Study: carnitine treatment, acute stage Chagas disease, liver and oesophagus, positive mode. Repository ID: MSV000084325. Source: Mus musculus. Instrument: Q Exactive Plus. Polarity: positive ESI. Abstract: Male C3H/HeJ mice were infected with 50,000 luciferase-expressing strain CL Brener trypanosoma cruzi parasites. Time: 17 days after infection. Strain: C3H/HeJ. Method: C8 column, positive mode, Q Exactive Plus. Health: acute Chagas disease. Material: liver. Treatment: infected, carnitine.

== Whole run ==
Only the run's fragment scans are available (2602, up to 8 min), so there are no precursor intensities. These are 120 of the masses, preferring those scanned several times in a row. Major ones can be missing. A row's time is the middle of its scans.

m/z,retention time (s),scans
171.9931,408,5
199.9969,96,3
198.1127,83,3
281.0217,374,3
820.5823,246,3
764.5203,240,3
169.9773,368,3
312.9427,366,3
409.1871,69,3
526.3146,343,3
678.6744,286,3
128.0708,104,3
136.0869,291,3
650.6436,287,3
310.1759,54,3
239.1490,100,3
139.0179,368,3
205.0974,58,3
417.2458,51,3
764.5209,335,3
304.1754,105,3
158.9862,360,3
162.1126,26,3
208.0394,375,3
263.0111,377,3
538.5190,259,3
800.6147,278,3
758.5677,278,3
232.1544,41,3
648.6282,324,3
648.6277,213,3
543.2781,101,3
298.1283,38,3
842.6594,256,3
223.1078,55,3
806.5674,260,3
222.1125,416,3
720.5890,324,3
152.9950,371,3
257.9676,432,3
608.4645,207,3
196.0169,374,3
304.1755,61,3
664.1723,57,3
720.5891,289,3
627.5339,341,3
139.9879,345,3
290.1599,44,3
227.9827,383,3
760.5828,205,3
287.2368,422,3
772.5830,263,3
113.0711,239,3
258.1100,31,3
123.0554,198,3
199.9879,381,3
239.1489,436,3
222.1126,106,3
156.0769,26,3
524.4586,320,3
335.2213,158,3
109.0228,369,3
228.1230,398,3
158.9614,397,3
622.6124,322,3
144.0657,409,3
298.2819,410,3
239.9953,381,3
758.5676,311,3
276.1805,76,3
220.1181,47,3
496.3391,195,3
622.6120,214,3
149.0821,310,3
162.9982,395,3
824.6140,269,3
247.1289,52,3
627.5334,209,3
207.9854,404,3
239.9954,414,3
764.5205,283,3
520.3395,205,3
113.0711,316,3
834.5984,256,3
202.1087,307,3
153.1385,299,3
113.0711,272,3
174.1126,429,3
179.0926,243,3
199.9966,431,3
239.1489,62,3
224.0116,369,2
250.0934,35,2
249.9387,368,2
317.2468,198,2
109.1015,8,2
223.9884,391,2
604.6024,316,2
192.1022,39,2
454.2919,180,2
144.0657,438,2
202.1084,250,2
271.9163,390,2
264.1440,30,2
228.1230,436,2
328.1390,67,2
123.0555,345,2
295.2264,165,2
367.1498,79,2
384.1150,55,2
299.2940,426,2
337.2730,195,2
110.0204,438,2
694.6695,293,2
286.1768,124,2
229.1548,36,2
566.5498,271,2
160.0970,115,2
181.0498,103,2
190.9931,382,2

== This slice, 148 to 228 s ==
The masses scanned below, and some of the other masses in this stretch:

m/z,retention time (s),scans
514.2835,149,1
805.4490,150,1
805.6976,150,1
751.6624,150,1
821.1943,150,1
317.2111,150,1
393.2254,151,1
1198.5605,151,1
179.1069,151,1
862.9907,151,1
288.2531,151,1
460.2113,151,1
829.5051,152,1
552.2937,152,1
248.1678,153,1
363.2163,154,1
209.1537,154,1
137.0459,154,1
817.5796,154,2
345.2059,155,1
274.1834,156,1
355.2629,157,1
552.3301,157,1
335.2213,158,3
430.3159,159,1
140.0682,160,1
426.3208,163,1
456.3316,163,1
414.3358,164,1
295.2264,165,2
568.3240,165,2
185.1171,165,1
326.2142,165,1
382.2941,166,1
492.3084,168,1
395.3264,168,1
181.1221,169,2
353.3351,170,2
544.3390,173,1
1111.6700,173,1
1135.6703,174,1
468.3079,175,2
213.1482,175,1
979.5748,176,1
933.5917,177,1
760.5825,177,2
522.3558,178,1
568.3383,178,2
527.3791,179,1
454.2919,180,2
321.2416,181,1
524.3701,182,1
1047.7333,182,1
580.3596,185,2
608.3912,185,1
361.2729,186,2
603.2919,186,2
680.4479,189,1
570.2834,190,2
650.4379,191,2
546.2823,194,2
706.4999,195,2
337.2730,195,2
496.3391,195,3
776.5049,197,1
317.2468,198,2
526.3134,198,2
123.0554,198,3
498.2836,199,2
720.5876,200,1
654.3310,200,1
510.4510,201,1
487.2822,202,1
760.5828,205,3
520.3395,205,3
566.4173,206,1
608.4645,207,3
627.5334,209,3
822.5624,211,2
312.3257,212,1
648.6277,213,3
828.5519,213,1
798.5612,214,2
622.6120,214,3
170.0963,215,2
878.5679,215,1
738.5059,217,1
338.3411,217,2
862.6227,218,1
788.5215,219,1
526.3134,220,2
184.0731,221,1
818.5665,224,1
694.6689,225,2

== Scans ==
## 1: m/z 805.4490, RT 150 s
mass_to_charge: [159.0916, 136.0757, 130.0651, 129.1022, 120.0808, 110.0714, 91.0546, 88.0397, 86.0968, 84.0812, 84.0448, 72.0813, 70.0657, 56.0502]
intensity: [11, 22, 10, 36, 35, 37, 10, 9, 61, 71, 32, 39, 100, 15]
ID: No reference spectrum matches. Formula: undetermined. By mass alone: 159.0916 C10H11N2+, 130.0651 C9H8N+, 120.0808 C8H10N+, 110.0714 C5H8N3+, 91.0546 C7H7+, 88.0397 C3H6NO2+, 86.0968 C5H12N+, 84.0812 C5H10N+, 84.0448 C4H6NO+, 72.0813 C4H10N+, 70.0657 C4H8N+, 56.0502 C3H6N+. Possible markers: 120.0808 (phenylalanine immonium), 110.0714 (histidine immonium), 86.0968 (leucine or isoleucine immonium).

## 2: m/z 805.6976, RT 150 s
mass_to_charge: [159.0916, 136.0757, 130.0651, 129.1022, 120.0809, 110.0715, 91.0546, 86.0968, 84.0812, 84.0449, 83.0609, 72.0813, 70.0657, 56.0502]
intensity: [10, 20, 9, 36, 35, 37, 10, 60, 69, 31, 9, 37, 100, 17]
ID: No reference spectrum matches. Formula: undetermined. By mass alone: 159.0916 C10H11N2+, 130.0651 C9H8N+, 120.0809 C8H10N+, 110.0715 C5H8N3+, 91.0546 C7H7+, 86.0968 C5H12N+, 84.0812 C5H10N+, 84.0449 C4H6NO+, 83.0609 C4H7N2+, 72.0813 C4H10N+, 70.0657 C4H8N+, 56.0502 C3H6N+. Possible markers: 120.0809 (phenylalanine immonium), 110.0715 (histidine immonium), 86.0968 (leucine or isoleucine immonium).

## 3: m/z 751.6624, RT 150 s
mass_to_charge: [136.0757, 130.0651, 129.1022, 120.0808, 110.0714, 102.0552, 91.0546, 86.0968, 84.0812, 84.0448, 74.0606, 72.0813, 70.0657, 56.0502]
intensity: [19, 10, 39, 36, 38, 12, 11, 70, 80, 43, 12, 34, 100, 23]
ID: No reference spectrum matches. Formula: undetermined. By mass alone: 130.0651 C9H8N+, 120.0808 C8H10N+, 110.0714 C5H8N3+, 102.0552 C4H8NO2+, 91.0546 C7H7+, 86.0968 C5H12N+, 84.0812 C5H10N+, 84.0448 C4H6NO+, 74.0606 C3H8NO+, 72.0813 C4H10N+, 70.0657 C4H8N+, 56.0502 C3H6N+. Possible markers: 120.0808 (phenylalanine immonium), 110.0714 (histidine immonium), 86.0968 (leucine or isoleucine immonium).

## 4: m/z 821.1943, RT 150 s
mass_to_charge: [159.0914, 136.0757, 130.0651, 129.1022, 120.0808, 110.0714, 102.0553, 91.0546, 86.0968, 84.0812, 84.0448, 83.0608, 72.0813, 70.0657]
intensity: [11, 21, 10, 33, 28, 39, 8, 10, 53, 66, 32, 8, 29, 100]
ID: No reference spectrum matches. Formula: undetermined. By mass alone: 159.0914 C10H11N2+, 130.0651 C9H8N+, 120.0808 C8H10N+, 110.0714 C5H8N3+, 102.0553 C4H8NO2+, 91.0546 C7H7+, 86.0968 C5H12N+, 84.0812 C5H10N+, 84.0448 C4H6NO+, 83.0608 C4H7N2+, 72.0813 C4H10N+, 70.0657 C4H8N+. Possible markers: 120.0808 (phenylalanine immonium), 110.0714 (histidine immonium), 86.0968 (leucine or isoleucine immonium).

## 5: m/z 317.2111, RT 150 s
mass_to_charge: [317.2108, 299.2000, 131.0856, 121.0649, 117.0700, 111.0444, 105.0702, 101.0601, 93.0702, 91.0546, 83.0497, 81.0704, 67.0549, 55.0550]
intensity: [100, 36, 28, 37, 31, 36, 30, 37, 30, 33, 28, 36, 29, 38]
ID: Composition C20H29O3+; not identified further.
Peak formulas, by exact mass:
- m/z 55.0550 C4H7+
- m/z 67.0549 C5H7+
- m/z 81.0704 C6H9+
- m/z 83.0497 C5H7O+
- m/z 91.0546 C7H7+
- m/z 93.0702 C7H9+
- m/z 101.0601 C5H9O2+
- m/z 105.0702 C8H9+
- m/z 111.0444 C6H7O2+
- m/z 117.0700 C9H9+
- m/z 121.0649 C8H9O+
- m/z 131.0856 C10H11+
- m/z 299.2000 C20H27O2+ (H2O lost)
- m/z 317.2108 C20H29O3+ (precursor)

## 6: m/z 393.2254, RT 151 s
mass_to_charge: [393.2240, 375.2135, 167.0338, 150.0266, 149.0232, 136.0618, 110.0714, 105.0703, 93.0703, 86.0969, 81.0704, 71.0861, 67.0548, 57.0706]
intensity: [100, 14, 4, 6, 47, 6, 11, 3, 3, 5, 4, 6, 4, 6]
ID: [M+Na]+ of C20H34O6; best candidate, uncertain: 6-keto-PGF1a, CCCCCC(O)C=CC1C(O)CC(O)C1CC(=O)CCCCC(=O)O. A better scan would help confirm this.
Chance of each structure for C20H34O6 [M+Na]+:
- 6-keto-PGF1a, CCCCCC(O)C=CC1C(O)CC(O)C1CC(=O)CCCCC(=O)O 55%
- TXB2, CCCCCC(O)C=CC1OC(O)CC(O)C1CC=CCCCC(=O)O 10%
- 19R-Hydroxy-PGE1, CC(O)CCCC(O)C=CC1C(O)CC(=O)C1CCCCCCC(=O)O 5%
- something else 30%
Peak formulas, by exact mass:
- m/z 57.0706 C4H9+
- m/z 67.0548 C5H7+
- m/z 71.0861 C5H11+
- m/z 81.0704 C6H9+
- m/z 93.0703 C7H9+
- m/z 105.0703 C8H9+
- m/z 149.0232 C8H5O3+
- m/z 167.0338 C8H7O4+
- m/z 375.2135 C20H32NaO5+ (H2O lost)
- m/z 393.2240 C20H34NaO6+ (precursor)

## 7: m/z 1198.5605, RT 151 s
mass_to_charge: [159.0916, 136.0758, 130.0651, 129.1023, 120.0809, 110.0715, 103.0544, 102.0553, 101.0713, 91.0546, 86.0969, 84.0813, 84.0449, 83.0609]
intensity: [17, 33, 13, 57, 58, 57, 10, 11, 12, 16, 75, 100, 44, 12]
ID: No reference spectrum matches. Formula: undetermined. By mass alone: 159.0916 C10H11N2+, 130.0651 C9H8N+, 120.0809 C8H10N+, 103.0544 C8H7+, 102.0553 C4H8NO2+, 101.0713 C4H9N2O+, 91.0546 C7H7+, 86.0969 C5H12N+, 84.0813 C5H10N+, 84.0449 C4H6NO+, 83.0609 C4H7N2+. Possible markers: 159.0916 (tryptophan immonium), 120.0809 (phenylalanine immonium), 91.0546 (benzyl or tropylium).

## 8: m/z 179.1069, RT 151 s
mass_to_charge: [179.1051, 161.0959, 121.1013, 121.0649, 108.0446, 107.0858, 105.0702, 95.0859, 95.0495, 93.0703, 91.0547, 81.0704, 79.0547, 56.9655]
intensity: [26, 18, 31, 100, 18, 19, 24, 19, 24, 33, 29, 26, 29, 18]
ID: Level 4: C11H15O2+.
Peak formulas, by exact mass:
- m/z 79.0547 C6H7+
- m/z 81.0704 C6H9+ (C5H6O2 lost)
- m/z 91.0547 C7H7+ (C4H8O2 lost)
- m/z 93.0703 C7H9+ (C4H6O2 lost)
- m/z 95.0495 C6H7O+ (C5H8O lost)
- m/z 95.0859 C7H11+ (C4H4O2 lost)
- m/z 105.0702 C8H9+ (C3H6O2 lost)
- m/z 107.0858 C8H11+ (C3H4O2 lost)
- m/z 121.0649 C8H9O+ (C3H6O lost)
- m/z 121.1013 C9H13+ (C2H2O2 lost)
- m/z 161.0959 C11H13O+ (H2O lost)
- m/z 179.1051 C11H15O2+ (precursor)

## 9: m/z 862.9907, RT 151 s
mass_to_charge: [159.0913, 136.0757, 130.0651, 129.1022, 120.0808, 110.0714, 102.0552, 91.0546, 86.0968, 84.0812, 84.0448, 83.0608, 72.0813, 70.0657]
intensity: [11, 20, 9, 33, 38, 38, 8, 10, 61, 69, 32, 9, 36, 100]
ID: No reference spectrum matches. Formula: undetermined. By mass alone: 159.0913 C10H11N2+, 130.0651 C9H8N+, 120.0808 C8H10N+, 110.0714 C5H8N3+, 102.0552 C4H8NO2+, 91.0546 C7H7+, 86.0968 C5H12N+, 84.0812 C5H10N+, 84.0448 C4H6NO+, 83.0608 C4H7N2+, 72.0813 C4H10N+, 70.0657 C4H8N+. Possible markers: 120.0808 (phenylalanine immonium), 110.0714 (histidine immonium), 86.0968 (leucine or isoleucine immonium).

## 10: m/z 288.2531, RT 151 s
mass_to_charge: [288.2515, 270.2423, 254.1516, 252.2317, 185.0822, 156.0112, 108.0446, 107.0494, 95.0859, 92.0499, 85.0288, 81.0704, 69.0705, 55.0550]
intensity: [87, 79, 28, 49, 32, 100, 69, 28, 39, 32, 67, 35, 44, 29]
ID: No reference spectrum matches. Formula: undetermined. Precursor loses H2O to 270.2423, 2 H2O to 252.2317. By mass alone: 85.0288 C4H5O2+, 81.0704 C6H9+, 69.0705 C5H9+, 55.0550 C4H7+.

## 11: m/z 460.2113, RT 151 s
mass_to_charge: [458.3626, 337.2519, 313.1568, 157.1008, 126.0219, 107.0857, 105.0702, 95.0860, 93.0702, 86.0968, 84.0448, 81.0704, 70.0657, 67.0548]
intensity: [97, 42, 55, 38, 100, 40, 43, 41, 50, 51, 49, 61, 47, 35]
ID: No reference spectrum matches. Formula: undetermined. By mass alone: 157.1008 C12H13+, 107.0857 C8H11+, 105.0702 C8H9+, 95.0860 C7H11+, 93.0702 C7H9+, 86.0968 C5H12N+, 84.0448 C4H6NO+, 81.0704 C6H9+, 70.0657 C4H8N+, 67.0548 C5H7+. Possible markers: 86.0968 (leucine or isoleucine immonium), 84.0448 (glutamate or glutamine fragment), 70.0657 (proline immonium).

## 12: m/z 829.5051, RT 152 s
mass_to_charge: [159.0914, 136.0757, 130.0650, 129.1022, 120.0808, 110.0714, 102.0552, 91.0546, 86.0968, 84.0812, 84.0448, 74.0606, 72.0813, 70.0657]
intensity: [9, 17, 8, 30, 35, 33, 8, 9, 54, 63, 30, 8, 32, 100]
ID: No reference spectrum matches. Formula: undetermined. By mass alone: 159.0914 C10H11N2+, 130.0650 C9H8N+, 120.0808 C8H10N+, 110.0714 C5H8N3+, 102.0552 C4H8NO2+, 91.0546 C7H7+, 86.0968 C5H12N+, 84.0812 C5H10N+, 84.0448 C4H6NO+, 74.0606 C3H8NO+, 72.0813 C4H10N+, 70.0657 C4H8N+. Possible markers: 120.0808 (phenylalanine immonium), 110.0714 (histidine immonium), 86.0968 (leucine or isoleucine immonium).

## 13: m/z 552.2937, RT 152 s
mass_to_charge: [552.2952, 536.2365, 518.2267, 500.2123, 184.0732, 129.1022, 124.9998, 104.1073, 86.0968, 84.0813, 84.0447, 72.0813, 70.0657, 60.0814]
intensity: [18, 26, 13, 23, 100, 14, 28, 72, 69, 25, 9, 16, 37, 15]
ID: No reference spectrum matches. Formula: undetermined. By mass alone: 104.1073 C5H14NO+, 86.0968 C5H12N+, 84.0813 C5H10N+, 84.0447 C4H6NO+, 72.0813 C4H10N+, 70.0657 C4H8N+, 60.0814 C3H10N+. Possible markers: 104.1073 (choline), 84.0813 (lysine or pipecolate immonium), 70.0657 (proline immonium).

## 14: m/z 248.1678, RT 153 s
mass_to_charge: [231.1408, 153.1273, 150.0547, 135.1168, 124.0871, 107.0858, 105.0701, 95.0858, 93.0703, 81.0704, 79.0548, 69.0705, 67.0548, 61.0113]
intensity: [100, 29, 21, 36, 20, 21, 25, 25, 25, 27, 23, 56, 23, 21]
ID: Composition C12H26NO2S+; not identified further. A better scan would help confirm this.
Peak formulas, by exact mass:
- m/z 61.0113 C2H5S+
- m/z 67.0548 C5H7+
- m/z 69.0705 C5H9+
- m/z 79.0548 C6H7+
- m/z 81.0704 C6H9+
- m/z 93.0703 C7H9+
- m/z 95.0858 C7H11+
- m/z 105.0701 C8H9+
- m/z 107.0858 C8H11+
- m/z 135.1168 C10H15+
- m/z 153.1273 C10H17O+
- m/z 231.1408 C12H23O2S+ (NH3 lost)

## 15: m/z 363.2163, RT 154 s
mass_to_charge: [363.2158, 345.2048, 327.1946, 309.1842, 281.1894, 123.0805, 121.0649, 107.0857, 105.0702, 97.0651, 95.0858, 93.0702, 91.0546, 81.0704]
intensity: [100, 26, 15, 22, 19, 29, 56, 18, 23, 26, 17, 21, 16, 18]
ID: Likely formula C21H30O5 ([M+H]+, ion C21H31O5+). Likely class: Steroids and steroid derivatives.
Chance of each structure for C21H30O5 [M+H]+:
- Hydrocortisone, CC12CCC(=O)C=C1CCC1C2C(O)CC2(C)C1CCC2(O)C(=O)CO 13%
- 6-Hydroxycorticosterone, CC12CCC(=O)C=C1C(O)CC1C2C(O)CC2(C)C(C(=O)CO)CCC12 7%
- CC12CCC(=O)C=C1CCC1C2C(O)CC2(C=O)C(C(O)CO)CCC12 6%
- CC12CCC(=O)C=C1CCC1C2C(O)CC2(C)C(C(=O)C(O)O)CCC12 5%
- something else 69%
Peak formulas, by exact mass:
- m/z 81.0704 C6H9+
- m/z 91.0546 C7H7+
- m/z 93.0702 C7H9+
- m/z 95.0858 C7H11+
- m/z 97.0651 C6H9O+
- m/z 105.0702 C8H9+
- m/z 107.0857 C8H11+
- m/z 121.0649 C8H9O+
- m/z 123.0805 C8H11O+
- m/z 281.1894 C20H25O+
- m/z 309.1842 C21H25O2+ (3 H2O lost)
- m/z 327.1946 C21H27O3+ (2 H2O lost)
- m/z 363.2158 C21H31O5+ (precursor)

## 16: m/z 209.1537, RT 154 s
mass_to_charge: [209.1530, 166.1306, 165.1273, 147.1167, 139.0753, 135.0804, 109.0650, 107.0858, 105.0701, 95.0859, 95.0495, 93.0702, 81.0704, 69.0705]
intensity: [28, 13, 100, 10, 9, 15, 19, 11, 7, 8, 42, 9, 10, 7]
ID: Composition C13H21O2+; not identified further.
Peak formulas, by exact mass:
- m/z 69.0705 C5H9+
- m/z 81.0704 C6H9+
- m/z 93.0702 C7H9+
- m/z 95.0495 C6H7O+
- m/z 95.0859 C7H11+
- m/z 105.0701 C8H9+
- m/z 107.0858 C8H11+
- m/z 109.0650 C7H9O+
- m/z 135.0804 C9H11O+ (C4H10O lost)
- m/z 139.0753 C8H11O2+ (C5H10 lost)
- m/z 147.1167 C11H15+ (C2H6O2 lost)
- m/z 165.1273 C11H17O+ (C2H4O lost)
- m/z 209.1530 C13H21O2+ (precursor)

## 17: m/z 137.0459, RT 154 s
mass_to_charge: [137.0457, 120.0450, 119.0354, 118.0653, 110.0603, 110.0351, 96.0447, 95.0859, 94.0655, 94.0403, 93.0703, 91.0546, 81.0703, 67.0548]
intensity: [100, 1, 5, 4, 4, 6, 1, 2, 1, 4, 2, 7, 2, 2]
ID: Likely formula C5H4N4O ([M+H]+, ion C5H5N4O+).

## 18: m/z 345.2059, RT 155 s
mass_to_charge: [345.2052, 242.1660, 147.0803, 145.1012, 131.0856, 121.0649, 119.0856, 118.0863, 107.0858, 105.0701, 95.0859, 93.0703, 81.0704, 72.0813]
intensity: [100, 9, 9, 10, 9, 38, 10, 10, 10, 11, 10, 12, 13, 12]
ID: Appears at about the same time as scan 15, and together they fit one molecule, C21H30O5, as [M+H]+ there and [M+H-H2O]+ here. That would make the ion C21H29O4+.
Chance of each structure:
- 21-hydroxypregn-4-ene-3,11,20-trione, CC12CCC(=O)C=C1CCC1C2C(=O)CC2(C)C(C(=O)CO)CCC12 as [M+H]+ 41%
- COC(=O)C1CCC2C3CCC4=CC(=O)CCC4(C)C3C(=O)CC12C as [M+H]+ 7%
- 18-Deoxyaldosterone, CC12CCC(=O)C=C1CCC1C2C2CC3(CO2)C(C(=O)CO)CCC13 as [M+H]+ 5%
- O=C1C=C2CCC3C(CCC4(CO)C(C(=O)CO)CCC34)C2(CO)CC1 as [M+H-H2O]+ 3%
- Formebolone, CC12C=C(C=O)C(=O)C=C1CCC1C2C(O)CC2(C)C1CCC2(C)O as [M+H]+ 3%
- something else 41%
Peak formulas, by exact mass:
- m/z 81.0704 C6H9+
- m/z 93.0703 C7H9+
- m/z 95.0859 C7H11+
- m/z 105.0701 C8H9+
- m/z 107.0858 C8H11+
- m/z 119.0856 C9H11+
- m/z 121.0649 C8H9O+
- m/z 131.0856 C10H11+
- m/z 145.1012 C11H13+
- m/z 147.0803 C10H11O+
- m/z 242.1660 C17H22O+•
- m/z 345.2052 C21H29O4+ (precursor)

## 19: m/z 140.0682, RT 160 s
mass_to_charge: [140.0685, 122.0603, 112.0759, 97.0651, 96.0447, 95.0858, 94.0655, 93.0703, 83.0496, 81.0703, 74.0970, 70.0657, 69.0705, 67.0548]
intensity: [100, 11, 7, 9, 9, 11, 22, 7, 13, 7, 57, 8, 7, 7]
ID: Ion formula probably C5H11NNaO2+. This spectrum alone may not be enough to confirm it.

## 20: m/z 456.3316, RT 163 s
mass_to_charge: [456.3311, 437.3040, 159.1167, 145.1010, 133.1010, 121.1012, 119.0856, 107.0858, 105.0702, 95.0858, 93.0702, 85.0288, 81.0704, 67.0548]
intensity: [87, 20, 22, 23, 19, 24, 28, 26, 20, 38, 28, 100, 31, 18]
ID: [M+H]+ of CAR 18:2;O2, C25H45NO6 (rule-based lipid annotation).
Peak formulas, by exact mass:
- m/z 67.0548 C5H7+
- m/z 81.0704 C6H9+
- m/z 85.0288 C4H5O2+
- m/z 93.0702 C7H9+
- m/z 95.0858 C7H11+
- m/z 105.0702 C8H9+
- m/z 107.0858 C8H11+
- m/z 119.0856 C9H11+
- m/z 121.1012 C9H13+
- m/z 133.1010 C10H13+
- m/z 145.1010 C11H13+
- m/z 159.1167 C12H15+
- m/z 456.3311 C25H46NO6+ (precursor)

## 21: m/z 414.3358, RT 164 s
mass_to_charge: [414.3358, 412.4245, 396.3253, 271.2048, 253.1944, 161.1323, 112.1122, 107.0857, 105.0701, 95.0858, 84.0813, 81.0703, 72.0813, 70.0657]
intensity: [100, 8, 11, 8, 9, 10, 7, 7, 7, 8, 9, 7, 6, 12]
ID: Likely formula C27H43NO2 ([M+H]+, ion C27H44NO2+).
Peak formulas, by exact mass:
- m/z 70.0657 C4H8N+
- m/z 72.0813 C4H10N+
- m/z 81.0703 C6H9+
- m/z 84.0813 C5H10N+
- m/z 95.0858 C7H11+
- m/z 105.0701 C8H9+
- m/z 107.0857 C8H11+
- m/z 112.1122 C7H14N+
- m/z 161.1323 C12H17+
- m/z 253.1944 C19H25+
- m/z 271.2048 C19H27O+
- m/z 396.3253 C27H42NO+ (H2O lost)
- m/z 414.3358 C27H44NO2+ (precursor)

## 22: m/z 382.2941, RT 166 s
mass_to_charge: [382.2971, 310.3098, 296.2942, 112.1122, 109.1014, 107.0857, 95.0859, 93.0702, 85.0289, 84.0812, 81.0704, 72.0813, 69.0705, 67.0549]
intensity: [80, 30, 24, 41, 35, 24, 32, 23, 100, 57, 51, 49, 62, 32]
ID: Composition C22H40NO4+; not identified further.
Peak formulas, by exact mass:
- m/z 67.0549 C5H7+
- m/z 69.0705 C5H9+
- m/z 72.0813 C4H10N+
- m/z 81.0704 C6H9+
- m/z 84.0812 C5H10N+
- m/z 85.0289 C4H5O2+
- m/z 93.0702 C7H9+
- m/z 95.0859 C7H11+
- m/z 107.0857 C8H11+
- m/z 109.1014 C8H13+
- m/z 112.1122 C7H14N+
- m/z 296.2942 C19H38NO+ (C3H2O3 lost)
- m/z 310.3098 C20H40NO+ (C2O3 lost)
- m/z 382.2971 C22H40NO4+ (precursor)

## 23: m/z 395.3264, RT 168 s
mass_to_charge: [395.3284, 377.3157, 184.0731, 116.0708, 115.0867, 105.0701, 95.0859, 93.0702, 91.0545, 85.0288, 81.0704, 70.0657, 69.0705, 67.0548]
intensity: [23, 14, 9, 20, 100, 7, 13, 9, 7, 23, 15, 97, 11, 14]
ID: Level 3: related to FA 17:1 amide of ornithine, with +C (+12.0000 Da). (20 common, 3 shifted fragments) Ion C23H43N2O3+, neutral C23H42N2O3. Treat the relationship as a lead only.
Peak formulas, by exact mass:
- m/z 67.0548 C5H7+
- m/z 69.0705 C5H9+
- m/z 70.0657 C4H8N+
- m/z 81.0704 C6H9+
- m/z 91.0545 C7H7+
- m/z 93.0702 C7H9+
- m/z 95.0859 C7H11+
- m/z 105.0701 C8H9+
- m/z 115.0867 C5H11N2O+
- m/z 116.0708 C5H10NO2+
- m/z 377.3157 C23H41N2O2+ (H2O lost)
- m/z 395.3284 C23H43N2O3+ (precursor)

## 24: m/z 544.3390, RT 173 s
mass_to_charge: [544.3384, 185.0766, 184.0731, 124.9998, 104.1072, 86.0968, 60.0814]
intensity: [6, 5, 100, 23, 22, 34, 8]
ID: Composition C26H52NNaO7P+; not identified further. This ion alone may not settle the call.
Peak formulas, by exact mass:
- m/z 60.0814 C3H10N+
- m/z 86.0968 C5H12N+
- m/z 104.1072 C5H14NO+
- m/z 544.3384 C26H52NNaO7P+ (precursor)

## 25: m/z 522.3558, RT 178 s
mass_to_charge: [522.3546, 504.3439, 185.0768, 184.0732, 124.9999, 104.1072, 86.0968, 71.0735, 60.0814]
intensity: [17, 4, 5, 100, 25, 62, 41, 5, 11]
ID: Fragments are those of a lysophosphatidylcholine. Mass fits LPC 18:1, C26H52NO7P, as [M+H]+. The chain is known only by its carbons and double bonds.
Peak formulas, by exact mass:
- m/z 60.0814 C3H10N+
- m/z 86.0968 C5H12N+
- m/z 104.1072 C5H14NO+
- m/z 124.9999 C2H6O4P+
- m/z 184.0732 C5H15NO4P+
- m/z 504.3439 C26H51NO6P+ (H2O lost)
- m/z 522.3546 C26H53NO7P+ (precursor)

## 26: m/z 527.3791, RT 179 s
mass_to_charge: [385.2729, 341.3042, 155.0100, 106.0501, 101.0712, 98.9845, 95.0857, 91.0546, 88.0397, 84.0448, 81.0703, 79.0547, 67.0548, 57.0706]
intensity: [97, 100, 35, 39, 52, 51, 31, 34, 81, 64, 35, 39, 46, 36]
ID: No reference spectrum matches. Formula: undetermined. By mass alone: 106.0501 C3H8NO3+, 101.0712 C4H9N2O+, 95.0857 C7H11+, 91.0546 C7H7+, 88.0397 C3H6NO2+, 84.0448 C4H6NO+, 81.0703 C6H9+, 79.0547 C6H7+, 67.0548 C5H7+, 57.0706 C4H9+. Possible markers: 91.0546 (benzyl or tropylium), 84.0448 (glutamate or glutamine fragment).

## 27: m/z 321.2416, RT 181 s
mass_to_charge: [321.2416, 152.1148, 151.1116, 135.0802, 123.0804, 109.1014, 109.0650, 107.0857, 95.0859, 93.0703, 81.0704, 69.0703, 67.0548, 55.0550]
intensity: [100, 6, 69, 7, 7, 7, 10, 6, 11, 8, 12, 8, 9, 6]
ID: Composition C20H33O3+; not identified further.
Chance of each structure for C20H32O3 [M+H]+:
- 11-(3,4-dimethyl-5-propylfuran-2-yl)undec-10-enoic acid, CCCc1oc(C=CCCCCCCCCC(=O)O)c(C)c1C 50%
- something else 50%
Peak formulas, by exact mass:
- m/z 55.0550 C4H7+
- m/z 67.0548 C5H7+
- m/z 69.0703 C5H9+
- m/z 81.0704 C6H9+
- m/z 93.0703 C7H9+
- m/z 95.0859 C7H11+
- m/z 107.0857 C8H11+
- m/z 109.0650 C7H9O+
- m/z 109.1014 C8H13+
- m/z 123.0804 C8H11O+
- m/z 135.0802 C9H11O+
- m/z 151.1116 C10H15O+
- m/z 321.2416 C20H33O3+ (precursor)

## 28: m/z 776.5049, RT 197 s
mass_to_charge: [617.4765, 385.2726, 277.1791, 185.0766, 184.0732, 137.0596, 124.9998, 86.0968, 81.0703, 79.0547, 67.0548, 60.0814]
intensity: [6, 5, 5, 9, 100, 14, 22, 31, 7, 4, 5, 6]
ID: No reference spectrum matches. Formula: undetermined. By mass alone: 86.0968 C5H12N+, 81.0703 C6H9+, 60.0814 C3H10N+.

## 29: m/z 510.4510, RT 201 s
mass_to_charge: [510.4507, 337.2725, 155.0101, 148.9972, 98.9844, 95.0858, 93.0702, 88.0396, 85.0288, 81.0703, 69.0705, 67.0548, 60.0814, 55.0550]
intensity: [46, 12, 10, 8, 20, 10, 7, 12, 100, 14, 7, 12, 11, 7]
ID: Composition C31H60NO4+; not identified further.
Peak formulas, by exact mass:
- m/z 55.0550 C4H7+
- m/z 60.0814 C3H10N+
- m/z 67.0548 C5H7+
- m/z 69.0705 C5H9+
- m/z 81.0703 C6H9+
- m/z 85.0288 C4H5O2+
- m/z 88.0396 C3H6NO2+
- m/z 93.0702 C7H9+
- m/z 95.0858 C7H11+
- m/z 510.4507 C31H60NO4+ (precursor)

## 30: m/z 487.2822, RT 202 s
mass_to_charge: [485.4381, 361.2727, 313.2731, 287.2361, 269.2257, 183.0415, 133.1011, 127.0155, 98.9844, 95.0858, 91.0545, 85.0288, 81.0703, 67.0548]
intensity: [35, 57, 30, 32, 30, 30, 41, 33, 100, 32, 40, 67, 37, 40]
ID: Likely formula C25H43O7P ([M+H]+, ion C25H44O7P+). Likely class: Glycerophospholipids.
Chance of each structure for C25H43O7P [M+H]+:
- CCCCCC=CCC=CCC=CCC=CCCCC(=O)OCC(O)COP(=O)(O)OCC (in silico) 17%
- CCCCCC=CCC=CCC=CCC=CCCCC(=O)OC(CO)COP(=O)(O)OCC (in silico) 4%
- something else 79%
Peak formulas, by exact mass:
- m/z 67.0548 C5H7+
- m/z 81.0703 C6H9+
- m/z 85.0288 C4H5O2+
- m/z 91.0545 C7H7+
- m/z 95.0858 C7H11+
- m/z 98.9844 H4O4P+
- m/z 127.0155 C2H8O4P+
- m/z 133.1011 C10H13+
- m/z 183.0415 C5H12O5P+
- m/z 269.2257 C20H29+
- m/z 287.2361 C20H31O+
- m/z 313.2731 C19H37O3+
- m/z 361.2727 C23H37O3+

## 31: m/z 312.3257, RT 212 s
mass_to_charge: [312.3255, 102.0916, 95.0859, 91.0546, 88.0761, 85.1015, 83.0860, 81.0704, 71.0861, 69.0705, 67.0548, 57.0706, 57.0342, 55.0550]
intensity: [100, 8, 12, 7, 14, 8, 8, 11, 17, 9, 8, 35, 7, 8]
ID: Likely formula C20H41NO ([M+H]+, ion C20H42NO+).
Chance of each structure for C20H41NO [M+H]+:
- Icosanamide, CCCCCCCCCCCCCCCCCCCC(N)=O 13%
- something else 87%
Peak formulas, by exact mass:
- m/z 55.0550 C4H7+
- m/z 57.0342 C3H5O+
- m/z 57.0706 C4H9+
- m/z 67.0548 C5H7+
- m/z 69.0705 C5H9+
- m/z 71.0861 C5H11+
- m/z 81.0704 C6H9+
- m/z 83.0860 C6H11+
- m/z 85.1015 C6H13+
- m/z 88.0761 C4H10NO+
- m/z 95.0859 C7H11+
- m/z 102.0916 C5H12NO+
- m/z 312.3255 C20H42NO+ (precursor)

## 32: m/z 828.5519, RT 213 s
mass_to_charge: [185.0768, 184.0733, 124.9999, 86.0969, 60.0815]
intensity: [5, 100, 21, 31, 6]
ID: PC 40:9, C48H78NO8P, [M+H]+; phosphatidylcholine by its class-specific fragments.
Peak formulas, by exact mass:
- m/z 60.0815 C3H10N+
- m/z 86.0969 C5H12N+
- m/z 124.9999 C2H6O4P+
- m/z 184.0733 C5H15NO4P+

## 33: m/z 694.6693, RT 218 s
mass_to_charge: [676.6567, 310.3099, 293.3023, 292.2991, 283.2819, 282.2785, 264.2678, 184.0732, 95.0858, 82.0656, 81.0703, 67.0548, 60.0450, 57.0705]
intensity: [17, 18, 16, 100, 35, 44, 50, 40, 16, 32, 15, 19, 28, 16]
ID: C44H88NO4+ fits the precursor's mass; [M+H]+ of C44H87NO4. Structure not assigned.
Peak formulas, by exact mass:
- m/z 57.0705 C4H9+
- m/z 60.0450 C2H6NO+
- m/z 67.0548 C5H7+
- m/z 81.0703 C6H9+
- m/z 82.0656 C5H8N+
- m/z 95.0858 C7H11+
- m/z 264.2678 C18H34N+
- m/z 282.2785 C18H36NO+
- m/z 292.2991 C20H38N+
- m/z 310.3099 C20H40NO+

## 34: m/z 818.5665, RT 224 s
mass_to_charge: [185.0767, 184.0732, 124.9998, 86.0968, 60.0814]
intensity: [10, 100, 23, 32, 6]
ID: Composition C45H82NNaO8P+; not identified further. Likely class: Glycerophospholipids. This ion alone may not settle the call.
Peak formulas, by exact mass:
- m/z 60.0814 C3H10N+
- m/z 86.0968 C5H12N+

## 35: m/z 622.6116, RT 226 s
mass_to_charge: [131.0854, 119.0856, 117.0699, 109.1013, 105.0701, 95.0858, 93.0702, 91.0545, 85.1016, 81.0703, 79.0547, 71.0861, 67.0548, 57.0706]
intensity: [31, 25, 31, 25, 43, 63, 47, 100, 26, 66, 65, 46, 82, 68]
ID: Composition C40H80NO3+; not identified further.
Peak formulas, by exact mass:
- m/z 57.0706 C4H9+
- m/z 67.0548 C5H7+
- m/z 71.0861 C5H11+
- m/z 79.0547 C6H7+
- m/z 81.0703 C6H9+
- m/z 85.1016 C6H13+
- m/z 91.0545 C7H7+
- m/z 93.0702 C7H9+
- m/z 95.0858 C7H11+
- m/z 105.0701 C8H9+
- m/z 109.1013 C8H13+
- m/z 117.0699 C9H9+
- m/z 119.0856 C9H11+
- m/z 131.0854 C10H11+

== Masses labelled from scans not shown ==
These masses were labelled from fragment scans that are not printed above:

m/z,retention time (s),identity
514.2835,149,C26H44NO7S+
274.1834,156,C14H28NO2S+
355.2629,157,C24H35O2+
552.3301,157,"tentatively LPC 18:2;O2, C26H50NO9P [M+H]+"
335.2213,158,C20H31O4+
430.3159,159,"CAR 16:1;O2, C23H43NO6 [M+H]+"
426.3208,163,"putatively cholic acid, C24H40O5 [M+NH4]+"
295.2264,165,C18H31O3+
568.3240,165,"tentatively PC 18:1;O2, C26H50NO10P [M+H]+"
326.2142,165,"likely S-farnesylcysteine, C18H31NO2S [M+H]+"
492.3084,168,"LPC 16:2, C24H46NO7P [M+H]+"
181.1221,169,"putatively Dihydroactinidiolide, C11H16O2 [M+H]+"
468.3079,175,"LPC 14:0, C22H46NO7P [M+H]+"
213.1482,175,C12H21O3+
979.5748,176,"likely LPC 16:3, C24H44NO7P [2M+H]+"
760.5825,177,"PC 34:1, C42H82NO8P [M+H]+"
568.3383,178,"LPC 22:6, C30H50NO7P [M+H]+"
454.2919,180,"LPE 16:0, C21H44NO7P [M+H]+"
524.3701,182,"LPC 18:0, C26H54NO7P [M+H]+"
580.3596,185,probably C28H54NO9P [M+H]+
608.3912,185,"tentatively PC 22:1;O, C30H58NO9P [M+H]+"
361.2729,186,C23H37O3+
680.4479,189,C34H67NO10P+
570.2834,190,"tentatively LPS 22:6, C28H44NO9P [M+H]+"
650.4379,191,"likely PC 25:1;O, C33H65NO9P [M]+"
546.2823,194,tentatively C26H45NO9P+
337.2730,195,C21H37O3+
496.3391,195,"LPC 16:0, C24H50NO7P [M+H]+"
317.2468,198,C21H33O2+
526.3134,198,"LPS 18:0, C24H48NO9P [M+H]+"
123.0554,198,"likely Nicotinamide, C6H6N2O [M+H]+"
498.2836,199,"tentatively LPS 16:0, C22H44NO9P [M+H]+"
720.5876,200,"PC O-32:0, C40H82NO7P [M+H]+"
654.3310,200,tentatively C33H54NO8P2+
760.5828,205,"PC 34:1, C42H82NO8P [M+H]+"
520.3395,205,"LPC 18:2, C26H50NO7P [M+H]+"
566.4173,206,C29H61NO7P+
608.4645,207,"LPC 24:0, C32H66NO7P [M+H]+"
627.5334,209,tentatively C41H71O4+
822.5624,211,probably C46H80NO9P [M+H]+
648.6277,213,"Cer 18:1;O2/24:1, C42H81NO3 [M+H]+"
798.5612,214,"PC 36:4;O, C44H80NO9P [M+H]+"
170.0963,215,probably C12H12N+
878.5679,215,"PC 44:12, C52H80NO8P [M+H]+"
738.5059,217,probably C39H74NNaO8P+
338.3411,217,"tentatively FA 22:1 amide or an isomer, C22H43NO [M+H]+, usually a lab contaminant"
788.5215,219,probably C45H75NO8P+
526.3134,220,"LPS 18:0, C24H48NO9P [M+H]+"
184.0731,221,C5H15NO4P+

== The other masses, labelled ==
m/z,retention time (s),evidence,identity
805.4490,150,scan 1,not assigned
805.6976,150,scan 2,not assigned
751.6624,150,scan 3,not assigned
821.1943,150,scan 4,not assigned
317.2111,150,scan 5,C20H29O3+
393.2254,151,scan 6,"tentatively 6-keto-PGF1a, C20H34O6 [M+Na]+"
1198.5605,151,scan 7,not assigned
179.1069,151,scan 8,C11H15O2+
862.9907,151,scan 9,not assigned
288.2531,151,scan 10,not assigned
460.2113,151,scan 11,not assigned
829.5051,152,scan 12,not assigned
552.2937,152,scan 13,not assigned
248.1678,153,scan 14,probably C12H26NO2S+
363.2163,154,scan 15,probably C21H30O5 [M+H]+
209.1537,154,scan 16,C13H21O2+
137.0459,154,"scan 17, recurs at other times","probably C5H4N4O [M+H]+ (perhaps background, or a peak's tail)"
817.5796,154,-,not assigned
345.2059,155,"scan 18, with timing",probably [M+H-H2O]+ of the molecule that gives 363.2163 (C21H30O5)
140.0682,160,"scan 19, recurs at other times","tentatively C5H11NNaO2+ (perhaps background, or a peak's tail)"
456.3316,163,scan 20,"CAR 18:2;O2, C25H45NO6 [M+H]+"
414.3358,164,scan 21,probably C27H43NO2 [M+H]+
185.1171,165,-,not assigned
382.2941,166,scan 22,C22H40NO4+
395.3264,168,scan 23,C23H43N2O3+
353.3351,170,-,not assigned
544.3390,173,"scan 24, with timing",probably [M+Na]+ of the molecule that gives 522.3558 (LPC 18:1)
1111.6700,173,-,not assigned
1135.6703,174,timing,probably [2M+H]+ of the molecule that gives 568.3383 (LPC 22:6)
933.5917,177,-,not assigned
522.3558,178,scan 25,"LPC 18:1, C26H52NO7P [M+H]+"
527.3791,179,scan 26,not assigned
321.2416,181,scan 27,C20H33O3+
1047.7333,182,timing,probably [2M+H]+ of the molecule that gives 524.3701 (LPC 18:0)
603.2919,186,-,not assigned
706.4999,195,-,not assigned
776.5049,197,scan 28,not assigned
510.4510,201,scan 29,C31H60NO4+
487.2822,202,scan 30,probably C25H43O7P [M+H]+
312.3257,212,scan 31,probably C20H41NO [M+H]+
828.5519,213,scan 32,"PC 40:9, C48H78NO8P [M+H]+"
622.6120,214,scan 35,C40H80NO3+
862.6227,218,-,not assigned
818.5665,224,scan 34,probably C45H82NNaO8P+
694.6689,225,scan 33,probably C44H87NO4 [M+H]+

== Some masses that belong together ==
- At 154 s, 2 masses probably come from one molecule, C21H30O5: 363.2163 [M+H]+ and 345.2059 [M+H-H2O]+.
- At 178 s, 2 masses probably come from one molecule, LPC 18:1 (C26H52NO7P): 522.3558 [M+H]+ and 544.3390 [M+Na]+.
- At 178 s, 2 masses probably come from one molecule, LPC 22:6 (C30H50NO7P): 568.3383 [M+H]+ and 1135.6703 [2M+H]+.
- At 182 s, 2 masses probably come from one molecule, LPC 18:0 (C26H54NO7P): 524.3701 [M+H]+ and 1047.7333 [2M+H]+.